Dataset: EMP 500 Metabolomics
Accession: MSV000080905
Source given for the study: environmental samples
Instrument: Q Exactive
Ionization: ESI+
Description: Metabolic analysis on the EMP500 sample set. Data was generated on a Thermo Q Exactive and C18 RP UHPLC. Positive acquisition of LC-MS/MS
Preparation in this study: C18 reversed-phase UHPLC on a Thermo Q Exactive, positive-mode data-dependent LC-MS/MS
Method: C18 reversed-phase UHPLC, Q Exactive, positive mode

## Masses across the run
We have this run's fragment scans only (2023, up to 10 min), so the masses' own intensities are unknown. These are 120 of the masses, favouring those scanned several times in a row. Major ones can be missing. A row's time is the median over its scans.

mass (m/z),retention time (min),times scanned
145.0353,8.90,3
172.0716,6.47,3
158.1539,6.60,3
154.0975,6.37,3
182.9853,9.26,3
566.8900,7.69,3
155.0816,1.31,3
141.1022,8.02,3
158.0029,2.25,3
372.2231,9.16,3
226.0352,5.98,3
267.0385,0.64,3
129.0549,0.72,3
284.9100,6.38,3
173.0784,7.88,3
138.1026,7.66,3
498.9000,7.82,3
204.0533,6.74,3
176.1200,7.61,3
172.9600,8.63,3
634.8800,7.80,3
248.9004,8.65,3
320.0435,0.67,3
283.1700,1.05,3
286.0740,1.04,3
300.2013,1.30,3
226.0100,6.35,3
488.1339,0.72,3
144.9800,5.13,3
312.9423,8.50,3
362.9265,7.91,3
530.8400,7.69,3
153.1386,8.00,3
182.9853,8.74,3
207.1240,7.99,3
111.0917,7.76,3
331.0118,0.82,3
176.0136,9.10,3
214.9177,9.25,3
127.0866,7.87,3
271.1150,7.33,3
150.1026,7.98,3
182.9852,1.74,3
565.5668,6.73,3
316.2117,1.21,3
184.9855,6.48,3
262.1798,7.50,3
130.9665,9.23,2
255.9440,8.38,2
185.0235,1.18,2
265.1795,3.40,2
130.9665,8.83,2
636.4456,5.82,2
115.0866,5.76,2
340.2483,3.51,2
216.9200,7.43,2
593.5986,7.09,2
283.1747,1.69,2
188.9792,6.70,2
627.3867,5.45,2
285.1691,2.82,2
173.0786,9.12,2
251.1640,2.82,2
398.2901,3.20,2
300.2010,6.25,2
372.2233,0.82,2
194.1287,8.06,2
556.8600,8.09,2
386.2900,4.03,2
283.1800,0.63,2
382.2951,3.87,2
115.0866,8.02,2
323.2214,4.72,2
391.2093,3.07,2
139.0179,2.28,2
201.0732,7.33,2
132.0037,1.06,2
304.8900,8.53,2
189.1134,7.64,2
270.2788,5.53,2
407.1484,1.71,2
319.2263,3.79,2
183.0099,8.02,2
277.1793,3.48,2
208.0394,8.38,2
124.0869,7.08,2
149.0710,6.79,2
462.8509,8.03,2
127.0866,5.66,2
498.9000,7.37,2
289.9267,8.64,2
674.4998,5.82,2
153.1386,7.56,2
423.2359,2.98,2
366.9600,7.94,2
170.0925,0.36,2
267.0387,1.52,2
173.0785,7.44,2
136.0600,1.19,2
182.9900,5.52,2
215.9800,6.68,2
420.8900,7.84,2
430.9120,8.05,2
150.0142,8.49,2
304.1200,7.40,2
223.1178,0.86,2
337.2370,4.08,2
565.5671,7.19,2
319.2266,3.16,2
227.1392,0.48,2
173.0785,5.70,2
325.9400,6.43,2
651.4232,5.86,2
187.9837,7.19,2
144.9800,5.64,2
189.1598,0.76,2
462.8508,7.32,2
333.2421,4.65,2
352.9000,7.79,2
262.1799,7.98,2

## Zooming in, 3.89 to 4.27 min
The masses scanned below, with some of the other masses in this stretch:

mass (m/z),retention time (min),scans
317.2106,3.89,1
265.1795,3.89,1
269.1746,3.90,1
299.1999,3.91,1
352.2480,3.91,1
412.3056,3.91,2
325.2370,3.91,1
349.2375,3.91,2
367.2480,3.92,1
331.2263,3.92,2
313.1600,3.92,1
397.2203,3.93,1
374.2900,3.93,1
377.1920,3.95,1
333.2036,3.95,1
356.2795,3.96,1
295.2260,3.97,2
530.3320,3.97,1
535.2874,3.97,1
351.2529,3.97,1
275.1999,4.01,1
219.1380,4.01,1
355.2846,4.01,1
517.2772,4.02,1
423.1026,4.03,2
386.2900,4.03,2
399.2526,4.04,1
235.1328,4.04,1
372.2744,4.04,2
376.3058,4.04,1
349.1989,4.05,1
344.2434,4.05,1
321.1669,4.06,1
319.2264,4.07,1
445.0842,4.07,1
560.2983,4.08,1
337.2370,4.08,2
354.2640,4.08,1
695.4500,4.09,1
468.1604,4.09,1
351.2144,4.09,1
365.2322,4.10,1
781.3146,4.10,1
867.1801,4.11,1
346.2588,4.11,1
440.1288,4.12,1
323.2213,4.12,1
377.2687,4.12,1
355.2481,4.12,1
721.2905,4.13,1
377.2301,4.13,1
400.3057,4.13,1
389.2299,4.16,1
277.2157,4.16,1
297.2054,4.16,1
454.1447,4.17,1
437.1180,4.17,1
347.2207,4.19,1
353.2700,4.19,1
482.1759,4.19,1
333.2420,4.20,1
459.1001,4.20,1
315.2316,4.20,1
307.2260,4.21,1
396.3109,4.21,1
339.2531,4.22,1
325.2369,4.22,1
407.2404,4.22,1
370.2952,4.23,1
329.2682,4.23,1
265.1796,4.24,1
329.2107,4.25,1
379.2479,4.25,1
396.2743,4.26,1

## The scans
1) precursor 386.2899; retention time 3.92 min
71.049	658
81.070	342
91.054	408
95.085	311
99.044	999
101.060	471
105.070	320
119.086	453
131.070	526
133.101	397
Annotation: Ion C21H40NO5+, likely [M+NH4]+ of C21H36O5; structure open.
Peak assignments: 133.101 C10H13+; 131.070 C6H11O3+; 119.086 C9H11+; 105.070 C8H9+; 101.060 C5H9O2+; 99.044 C5H7O2+; 95.085 C7H11+; 91.054 C7H7+; 81.070 C6H9+; 71.049 C4H7O+

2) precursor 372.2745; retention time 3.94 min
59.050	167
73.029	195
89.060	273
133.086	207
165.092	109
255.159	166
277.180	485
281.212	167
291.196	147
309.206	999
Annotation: Ion C20H38NO5+, likely [M+NH4]+ of C20H34O5; structure open.
Peak assignments: 309.206 C18H29O4+; 291.196 C18H27O3+; 281.212 C17H29O3+ (loss of C3H9NO2); 277.180 C17H25O3+; 255.159 C14H23O4+; 165.092 C10H13O2+; 73.029 C3H5O2+; 59.050 C3H7O+

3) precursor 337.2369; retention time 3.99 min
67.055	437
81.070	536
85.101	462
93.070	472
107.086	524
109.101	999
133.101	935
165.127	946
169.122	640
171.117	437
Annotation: Comes out with scan 2, and the two masses fit one molecule, C20H34O5, as [M+NH4]+ there and [M+H-H2O]+ here. So this ion is probably C20H33O4+.
Peak assignments: 171.117 C13H15+; 169.122 C10H17O2+; 165.127 C11H17O+; 133.101 C10H13+; 109.101 C8H13+; 107.086 C8H11+; 93.070 C7H9+; 85.101 C6H13+; 81.070 C6H9+; 67.055 C5H7+

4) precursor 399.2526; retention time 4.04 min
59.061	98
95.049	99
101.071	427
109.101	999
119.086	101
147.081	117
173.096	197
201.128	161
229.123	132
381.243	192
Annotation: Ion C25H35O4+, likely [M+H]+ of C25H34O4; structure open.
Peak assignments: 381.243 C25H33O3+ (loss of H2O); 229.123 C15H17O2+; 201.128 C14H17O+; 173.096 C12H13O+; 147.081 C10H11O+; 119.086 C9H11+; 109.101 C8H13+; 95.049 C6H7O+

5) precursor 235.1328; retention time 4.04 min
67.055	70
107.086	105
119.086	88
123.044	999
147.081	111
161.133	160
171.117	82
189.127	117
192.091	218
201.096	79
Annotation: Composition C14H19O3+; not identified further.
Peak assignments: 189.127 C13H17O+ (loss of CH2O2); 171.117 C13H15+ (loss of CH2O2 + H2O); 161.133 C12H17+ (loss of C2H2O3); 147.081 C10H11O+ (loss of C4H8O2); 123.044 C7H7O2+; 119.086 C9H11+; 107.086 C8H11+; 67.055 C5H7+

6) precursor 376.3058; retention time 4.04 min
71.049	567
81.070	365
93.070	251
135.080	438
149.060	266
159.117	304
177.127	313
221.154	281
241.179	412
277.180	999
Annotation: Ion C20H42NO5+, likely [M+NH4]+ of C20H38O5; structure open. A better scan would help confirm this.
Peak assignments: 177.127 C12H17O+; 159.117 C12H15+; 149.060 C9H9O2+; 135.080 C9H11O+; 93.070 C7H9+; 81.070 C6H9+; 71.049 C4H7O+

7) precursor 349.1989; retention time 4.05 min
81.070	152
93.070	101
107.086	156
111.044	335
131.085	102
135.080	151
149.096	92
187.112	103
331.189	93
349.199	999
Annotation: Ion C20H29O5+, likely [M+H]+ of C20H28O5; structure open.
Peak assignments: 349.199 C20H29O5+ precursor; 331.189 C20H27O4+ (loss of H2O); 187.112 C13H15O+; 149.096 C10H13O+; 135.080 C9H11O+; 131.085 C10H11+; 111.044 C6H7O2+; 107.086 C8H11+; 93.070 C7H9+; 81.070 C6H9+

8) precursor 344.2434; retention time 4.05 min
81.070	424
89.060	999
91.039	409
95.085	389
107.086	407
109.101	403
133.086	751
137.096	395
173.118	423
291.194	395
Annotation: Ion formula probably C18H34NO5+.
Peak assignments: 291.194 C18H27O3+ (loss of 2 H2O + NH3); 173.118 C9H17O3+; 137.096 C9H13O+; 109.101 C8H13+; 107.086 C8H11+; 95.085 C7H11+; 91.039 C3H7O3+; 81.070 C6H9+

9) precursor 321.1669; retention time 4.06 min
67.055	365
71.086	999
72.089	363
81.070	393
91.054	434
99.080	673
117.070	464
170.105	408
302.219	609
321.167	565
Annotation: Ion C16H26NaO5+, likely [M+Na]+ of C16H26O5; structure open. This ion alone may not settle the call.
Peak assignments: 321.167 C16H26NaO5+ precursor; 117.070 C9H9+; 99.080 C6H11O+; 91.054 C7H7+; 81.070 C6H9+; 71.086 C5H11+; 67.055 C5H7+

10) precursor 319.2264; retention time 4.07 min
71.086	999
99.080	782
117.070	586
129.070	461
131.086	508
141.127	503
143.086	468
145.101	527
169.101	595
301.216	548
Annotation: Composition C20H31O3+; not identified further.
Peak assignments: 301.216 C20H29O2+ (loss of H2O); 169.101 C13H13+; 145.101 C11H13+; 143.086 C11H11+; 141.127 C9H17O+; 131.086 C10H11+; 129.070 C10H9+; 117.070 C9H9+; 99.080 C6H11O+; 71.086 C5H11+

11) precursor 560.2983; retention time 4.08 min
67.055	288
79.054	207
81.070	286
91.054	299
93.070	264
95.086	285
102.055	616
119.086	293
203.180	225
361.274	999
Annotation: Ion C27H47NO9P+, likely [M+H]+ of C27H46NO9P; structure open. Likely class: Glycerophospholipids.
Peak assignments: 361.274 C23H37O3+; 203.180 C15H23+; 119.086 C9H11+; 102.055 C4H8NO2+; 95.086 C7H11+; 93.070 C7H9+; 91.054 C7H7+; 81.070 C6H9+; 79.054 C6H7+; 67.055 C5H7+

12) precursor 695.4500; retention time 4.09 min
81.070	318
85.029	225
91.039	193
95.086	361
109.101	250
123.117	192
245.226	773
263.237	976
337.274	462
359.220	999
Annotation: Ranked ion formulas (unconfirmed): C35H68O11P+, score 0.13; C42H63O8+, score 0.10. Fragments with one fitting formula: 123.117 C9H15+, 109.101 C8H13+, 95.086 C7H11+, 91.039 C3H7O3+, 85.029 C4H5O2+, 81.070 C6H9+.

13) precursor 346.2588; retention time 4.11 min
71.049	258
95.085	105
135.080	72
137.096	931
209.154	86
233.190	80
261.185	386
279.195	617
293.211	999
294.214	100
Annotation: Ion C18H36NO5+, likely [M+NH4]+ of C18H32O5; structure open.
Peak assignments: 293.211 C18H29O3+ (loss of 2 H2O + NH3); 279.195 C17H27O3+; 261.185 C17H25O2+; 233.190 C16H25O+; 137.096 C9H13O+; 135.080 C9H11O+; 95.085 C7H11+; 71.049 C4H7O+

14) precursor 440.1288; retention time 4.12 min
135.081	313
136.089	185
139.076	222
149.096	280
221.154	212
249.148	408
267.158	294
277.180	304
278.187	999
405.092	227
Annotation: Neutral losses: H2O + NH3 to 405.092.

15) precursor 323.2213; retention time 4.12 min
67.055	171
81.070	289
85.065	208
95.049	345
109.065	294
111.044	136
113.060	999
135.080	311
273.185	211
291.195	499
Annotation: Composition C19H31O4+; not identified further.
Peak assignments: 291.195 C18H27O3+ (loss of CH4O); 273.185 C18H25O2+; 135.080 C9H11O+; 113.060 C6H9O2+; 111.044 C6H7O2+; 109.065 C7H9O+; 95.049 C6H7O+; 85.065 C5H9O+; 81.070 C6H9+; 67.055 C5H7+

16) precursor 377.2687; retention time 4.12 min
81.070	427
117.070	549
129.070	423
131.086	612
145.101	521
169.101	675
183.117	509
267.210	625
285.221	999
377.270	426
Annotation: Composition C23H37O4+; not identified further.
Peak assignments: 377.270 C23H37O4+ precursor; 285.221 C20H29O+ (loss of C3H8O3); 267.210 C20H27+; 183.117 C14H15+; 169.101 C13H13+; 145.101 C11H13+; 131.086 C10H11+; 129.070 C10H9+; 117.070 C9H9+; 81.070 C6H9+

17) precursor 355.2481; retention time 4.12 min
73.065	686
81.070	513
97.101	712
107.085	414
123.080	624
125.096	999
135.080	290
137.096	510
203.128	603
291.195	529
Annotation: Ion C20H35O5+, likely [M+H]+ of C20H34O5; structure open.
Peak assignments: 291.195 C18H27O3+; 203.128 C10H19O4+; 137.096 C9H13O+; 135.080 C9H11O+; 125.096 C8H13O+; 123.080 C8H11O+; 107.085 C8H11+; 97.101 C7H13+; 81.070 C6H9+; 73.065 C4H9O+

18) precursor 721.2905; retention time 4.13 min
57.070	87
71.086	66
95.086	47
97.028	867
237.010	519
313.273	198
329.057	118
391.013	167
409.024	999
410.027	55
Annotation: Fragments with one fitting formula: 71.086 C5H11+, 57.070 C4H9+.

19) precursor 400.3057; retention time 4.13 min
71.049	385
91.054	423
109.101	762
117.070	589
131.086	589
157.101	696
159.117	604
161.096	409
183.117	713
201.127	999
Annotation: Ion C22H42NO5+, likely [M+NH4]+ of C22H38O5; structure open. Likely class: Fatty Acyls.
Ranked candidates for C22H38O5 [M+NH4]+: CCCCCC(=O)CCC1C(O)CC(O)C1CC=CCCCC(=O)OCC (in silico) 7%; CCCCCC(O)C=CC1C(OC)CC(OC)C1CC=CCCCC(=O)O 3%; none of these 90%
Peak assignments: 201.127 C14H17O+; 183.117 C14H15+; 161.096 C11H13O+; 159.117 C12H15+; 157.101 C12H13+; 131.086 C10H11+; 117.070 C9H9+; 109.101 C8H13+; 91.054 C7H7+; 71.049 C4H7O+

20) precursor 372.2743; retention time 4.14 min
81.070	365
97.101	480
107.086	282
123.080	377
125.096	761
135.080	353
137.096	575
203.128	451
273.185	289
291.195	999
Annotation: Ion C20H38NO5+, likely [M+NH4]+ of C20H34O5; structure open.
Peak assignments: 291.195 C18H27O3+; 273.185 C18H25O2+; 203.128 C10H19O4+; 137.096 C9H13O+; 135.080 C9H11O+; 125.096 C8H13O+; 123.080 C8H11O+; 107.086 C8H11+; 97.101 C7H13+; 81.070 C6H9+

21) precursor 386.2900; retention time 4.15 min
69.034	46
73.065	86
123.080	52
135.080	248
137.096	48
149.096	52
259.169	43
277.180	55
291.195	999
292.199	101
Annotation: Ion formula probably C21H40NO5+.
Ranked candidates for C21H36O5 [M+NH4]+: Carboprost, CCCCCC(C)(O)C=CC1C(O)CC(O)C1CC=CCCCC(=O)O 26%; CCCCCC(O)CC=CC1C(O)CC(=O)C1CCCCCCC(=O)O 3%; CCCCC(C)(O)CC=CC1C(O)CC(=O)C1CCCCCC(=O)OC 3%; none of these 68%
Peak assignments: 291.195 C18H27O3+; 149.096 C10H13O+; 137.096 C9H13O+; 135.080 C9H11O+; 123.080 C8H11O+; 73.065 C4H9O+; 69.034 C4H5O+

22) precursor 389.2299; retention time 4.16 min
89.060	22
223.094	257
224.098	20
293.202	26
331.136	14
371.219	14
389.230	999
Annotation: Ion C21H34NaO5+, likely [M+Na]+ of C21H34O5; structure open.
Peak assignments: 389.230 C21H34NaO5+ precursor; 371.219 C21H32NaO4+ (loss of H2O); 223.094 C10H16NaO4+

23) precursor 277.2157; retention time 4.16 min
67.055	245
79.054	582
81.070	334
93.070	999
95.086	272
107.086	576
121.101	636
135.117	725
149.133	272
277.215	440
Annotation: FA 18:3;O, C18H30O3, [M+H-H2O]+ (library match).
Peak assignments: 277.215 C18H29O2+ precursor; 149.133 C11H17+; 135.117 C10H15+; 121.101 C9H13+; 107.086 C8H11+; 95.086 C7H11+; 93.070 C7H9+; 81.070 C6H9+; 79.054 C6H7+; 67.055 C5H7+

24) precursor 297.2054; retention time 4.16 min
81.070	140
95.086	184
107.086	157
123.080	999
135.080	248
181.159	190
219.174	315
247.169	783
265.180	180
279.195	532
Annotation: Composition C17H29O4+; not identified further.
Peak assignments: 279.195 C17H27O3+ (loss of H2O); 265.180 C16H25O3+ (loss of CH4O); 247.169 C16H23O2+; 219.174 C15H23O+ (loss of C2H6O3); 181.159 C12H21O+; 135.080 C9H11O+; 123.080 C8H11O+; 107.086 C8H11+; 95.086 C7H11+; 81.070 C6H9+

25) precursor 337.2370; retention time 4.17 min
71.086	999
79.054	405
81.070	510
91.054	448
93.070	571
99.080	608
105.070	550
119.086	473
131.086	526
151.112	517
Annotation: This mass peaks at the same time as that of scan 2, and the two masses fit one molecule, C20H34O5, as [M+NH4]+ there and [M+H-H2O]+ here. So this ion is probably C20H33O4+.
Peak assignments: 151.112 C10H15O+; 131.086 C10H11+; 119.086 C9H11+; 105.070 C8H9+; 99.080 C6H11O+; 93.070 C7H9+; 91.054 C7H7+; 81.070 C6H9+; 79.054 C6H7+; 71.086 C5H11+

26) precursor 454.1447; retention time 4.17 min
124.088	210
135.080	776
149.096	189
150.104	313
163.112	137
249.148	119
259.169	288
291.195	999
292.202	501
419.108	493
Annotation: Neutral losses: H2O + NH3 to 419.108.

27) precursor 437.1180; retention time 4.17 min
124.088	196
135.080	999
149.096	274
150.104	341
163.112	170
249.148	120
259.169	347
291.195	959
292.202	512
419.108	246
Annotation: Ranked ion formulas (unconfirmed): C19H26BrN4O3+, score 0.08. Neutral losses: H2O to 419.108.

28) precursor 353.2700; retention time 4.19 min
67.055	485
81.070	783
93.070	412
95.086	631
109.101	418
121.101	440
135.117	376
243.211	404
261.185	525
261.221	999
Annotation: Composition C21H37O4+; not identified further.
Peak assignments: 261.221 C18H29O+ (loss of C3H8O3); 243.211 C18H27+; 135.117 C10H15+; 121.101 C9H13+; 109.101 C8H13+; 95.086 C7H11+; 93.070 C7H9+; 81.070 C6H9+; 67.055 C5H7+

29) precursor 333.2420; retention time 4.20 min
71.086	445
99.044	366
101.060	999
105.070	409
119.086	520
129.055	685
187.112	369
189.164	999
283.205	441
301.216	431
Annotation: Composition C21H33O3+; not identified further.
Peak assignments: 301.216 C20H29O2+ (loss of CH4O); 283.205 C20H27O+; 189.164 C14H21+; 187.112 C13H15O+; 129.055 C6H9O3+; 119.086 C9H11+; 105.070 C8H9+; 101.060 C5H9O2+; 99.044 C5H7O2+; 71.086 C5H11+

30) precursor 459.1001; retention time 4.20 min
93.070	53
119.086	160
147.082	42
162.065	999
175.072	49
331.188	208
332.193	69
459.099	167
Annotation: Fragments with one fitting formula: 119.086 C9H11+, 93.070 C7H9+.

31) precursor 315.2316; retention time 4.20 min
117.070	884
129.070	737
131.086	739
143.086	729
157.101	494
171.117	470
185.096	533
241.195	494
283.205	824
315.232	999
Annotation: Composition C21H31O2+; not identified further.
Peak assignments: 315.232 C21H31O2+ precursor; 283.205 C20H27O+ (loss of CH4O); 241.195 C18H25+ (loss of C3H6O2); 185.096 C13H13O+; 171.117 C13H15+; 157.101 C12H13+; 143.086 C11H11+; 131.086 C10H11+; 129.070 C10H9+; 117.070 C9H9+

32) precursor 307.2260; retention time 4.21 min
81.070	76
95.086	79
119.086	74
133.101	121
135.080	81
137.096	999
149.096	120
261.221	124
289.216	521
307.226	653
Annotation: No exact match. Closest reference: FA 18:2;O3 ([M+H-2H2O]+ 293.2111), shifted by +14.0157 (+CH2). That gives C19H31O3+. The link is tentative.
Peak assignments: 307.226 C19H31O3+ precursor; 289.216 C19H29O2+ (loss of H2O); 261.221 C18H29O+ (loss of CH2O2); 149.096 C10H13O+; 137.096 C9H13O+; 135.080 C9H11O+; 133.101 C10H13+; 119.086 C9H11+; 95.086 C7H11+; 81.070 C6H9+

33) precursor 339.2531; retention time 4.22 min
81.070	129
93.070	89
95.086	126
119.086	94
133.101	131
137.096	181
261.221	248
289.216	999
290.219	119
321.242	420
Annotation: Ion C20H35O4+, likely [M+H]+ of C20H34O4; structure open.
Peak assignments: 321.242 C20H33O3+ (loss of H2O); 289.216 C19H29O2+; 261.221 C18H29O+ (loss of C2H6O3); 137.096 C9H13O+; 133.101 C10H13+; 119.086 C9H11+; 95.086 C7H11+; 93.070 C7H9+; 81.070 C6H9+

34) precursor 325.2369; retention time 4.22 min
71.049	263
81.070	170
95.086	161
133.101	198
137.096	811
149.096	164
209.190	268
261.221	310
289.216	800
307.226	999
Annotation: Ion C19H33O4+, likely [M+H]+ of C19H32O4; structure open.
Peak assignments: 307.226 C19H31O3+ (loss of H2O); 289.216 C19H29O2+ (loss of 2 H2O); 261.221 C18H29O+ (loss of CH2O2 + H2O); 209.190 C14H25O+; 149.096 C10H13O+; 137.096 C9H13O+; 133.101 C10H13+; 95.086 C7H11+; 81.070 C6H9+; 71.049 C4H7O+

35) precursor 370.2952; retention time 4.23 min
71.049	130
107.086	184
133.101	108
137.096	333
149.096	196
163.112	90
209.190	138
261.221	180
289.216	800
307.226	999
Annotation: Ion C21H40NO4+, likely [M+NH4]+ of C21H36O4; structure open.
Peak assignments: 307.226 C19H31O3+; 289.216 C19H29O2+; 261.221 C18H29O+; 209.190 C14H25O+; 163.112 C11H15O+; 149.096 C10H13O+; 137.096 C9H13O+; 133.101 C10H13+; 107.086 C8H11+; 71.049 C4H7O+

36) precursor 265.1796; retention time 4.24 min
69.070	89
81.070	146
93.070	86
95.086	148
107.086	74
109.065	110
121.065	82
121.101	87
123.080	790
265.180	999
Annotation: Composition C16H25O3+; not identified further.
Peak assignments: 265.180 C16H25O3+ precursor; 123.080 C8H11O+; 121.101 C9H13+; 121.065 C8H9O+; 109.065 C7H9O+; 107.086 C8H11+; 95.086 C7H11+; 93.070 C7H9+; 81.070 C6H9+; 69.070 C5H9+

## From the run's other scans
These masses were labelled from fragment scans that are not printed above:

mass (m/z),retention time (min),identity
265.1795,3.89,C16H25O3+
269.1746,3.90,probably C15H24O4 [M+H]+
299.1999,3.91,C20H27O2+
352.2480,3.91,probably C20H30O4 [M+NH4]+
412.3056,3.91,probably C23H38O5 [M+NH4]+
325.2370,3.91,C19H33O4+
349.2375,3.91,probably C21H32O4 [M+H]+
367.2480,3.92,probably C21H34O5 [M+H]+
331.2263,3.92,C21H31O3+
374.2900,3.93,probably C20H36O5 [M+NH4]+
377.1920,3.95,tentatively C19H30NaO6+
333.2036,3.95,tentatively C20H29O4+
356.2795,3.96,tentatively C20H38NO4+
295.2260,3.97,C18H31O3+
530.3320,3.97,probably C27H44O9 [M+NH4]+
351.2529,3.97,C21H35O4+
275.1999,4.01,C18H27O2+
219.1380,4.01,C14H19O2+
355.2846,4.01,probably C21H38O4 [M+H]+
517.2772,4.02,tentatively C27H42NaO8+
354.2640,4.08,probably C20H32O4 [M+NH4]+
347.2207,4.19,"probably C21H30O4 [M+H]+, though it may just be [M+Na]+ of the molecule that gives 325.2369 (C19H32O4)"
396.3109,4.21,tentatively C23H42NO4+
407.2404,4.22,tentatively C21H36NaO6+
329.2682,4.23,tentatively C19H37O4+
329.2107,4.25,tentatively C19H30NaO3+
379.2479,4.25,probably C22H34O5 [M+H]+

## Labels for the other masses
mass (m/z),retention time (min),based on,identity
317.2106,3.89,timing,probably [M+H-H2O]+ of the molecule that gives 352.2480 (C20H30O4)
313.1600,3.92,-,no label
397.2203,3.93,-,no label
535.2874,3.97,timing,probably [M+Na]+ of the molecule that gives 530.3320 (C27H44O9)
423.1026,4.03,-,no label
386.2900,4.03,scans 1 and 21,probably C21H36O5 [M+NH4]+
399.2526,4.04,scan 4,probably C25H34O4 [M+H]+
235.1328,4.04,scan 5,C14H19O3+
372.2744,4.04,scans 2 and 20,probably C20H34O5 [M+NH4]+
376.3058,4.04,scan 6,probably C20H38O5 [M+NH4]+
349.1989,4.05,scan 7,probably C20H28O5 [M+H]+
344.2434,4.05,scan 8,tentatively C18H34NO5+
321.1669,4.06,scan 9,probably C16H26O5 [M+Na]+
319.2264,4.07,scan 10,C20H31O3+
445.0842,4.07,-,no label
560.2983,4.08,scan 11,probably C27H46NO9P [M+H]+
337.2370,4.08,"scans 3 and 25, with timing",probably [M+H-H2O]+ of the molecule that gives 355.2481 (C20H34O5)
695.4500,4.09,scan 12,no label
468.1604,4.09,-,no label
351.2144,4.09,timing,probably [M+Na]+ of the molecule that gives 346.2588 (C18H32O5)
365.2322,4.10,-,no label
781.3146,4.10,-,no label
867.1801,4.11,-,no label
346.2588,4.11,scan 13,probably C18H32O5 [M+NH4]+
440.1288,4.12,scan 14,no label
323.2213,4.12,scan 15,C19H31O4+
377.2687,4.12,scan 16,C23H37O4+
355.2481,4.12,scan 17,probably C20H34O5 [M+H]+
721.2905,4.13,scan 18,no label
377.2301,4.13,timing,probably [M+Na]+ of the molecule that gives 355.2481 (C20H34O5)
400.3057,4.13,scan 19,probably C22H38O5 [M+NH4]+
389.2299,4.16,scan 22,probably C21H34O5 [M+Na]+
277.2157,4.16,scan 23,"putatively FA 18:3;O, C18H30O3 [M+H-H2O]+"
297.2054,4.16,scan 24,C17H29O4+
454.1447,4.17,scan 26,no label
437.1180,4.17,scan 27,no label
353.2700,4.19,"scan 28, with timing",probably [M+H]+ of the molecule that gives 370.2952 (C21H36O4)
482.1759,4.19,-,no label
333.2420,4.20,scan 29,C21H33O3+
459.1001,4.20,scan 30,no label
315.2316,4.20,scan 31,C21H31O2+
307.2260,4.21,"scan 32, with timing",probably [M+H-H2O]+ of the molecule that gives 325.2369 (C19H32O4)
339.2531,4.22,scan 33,probably C20H34O4 [M+H]+
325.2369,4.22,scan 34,probably C19H32O4 [M+H]+
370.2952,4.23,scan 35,probably C21H36O4 [M+NH4]+
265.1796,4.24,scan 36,C16H25O3+
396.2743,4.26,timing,probably [M+NH4]+ of the molecule that gives 379.2479 (C22H34O5)

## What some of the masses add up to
- At 3.91 min, 2 masses probably come from one molecule, C20H30O4: 352.2480 [M+NH4]+ and 317.2106 [M+H-H2O]+.
- At 3.97 min, 2 masses probably come from one molecule, C27H44O9: 530.3320 [M+NH4]+ and 535.2874 [M+Na]+.
- At 4.11 min, 2 masses probably come from one molecule, C18H32O5: 346.2588 [M+NH4]+ and 351.2144 [M+Na]+.
- At 4.12 min, 3 masses probably come from one molecule, C20H34O5: 355.2481 [M+H]+, 377.2301 [M+Na]+ and 337.2370 [M+H-H2O]+.
- At 4.22 min, 2 masses probably come from one molecule, C19H32O4: 325.2369 [M+H]+ and 307.2260 [M+H-H2O]+.
- At 4.23 min, 2 masses probably come from one molecule, C21H36O4: 370.2952 [M+NH4]+ and 353.2700 [M+H]+.
- At 4.25 min, 2 masses probably come from one molecule, C22H34O5: 379.2479 [M+H]+ and 396.2743 [M+NH4]+.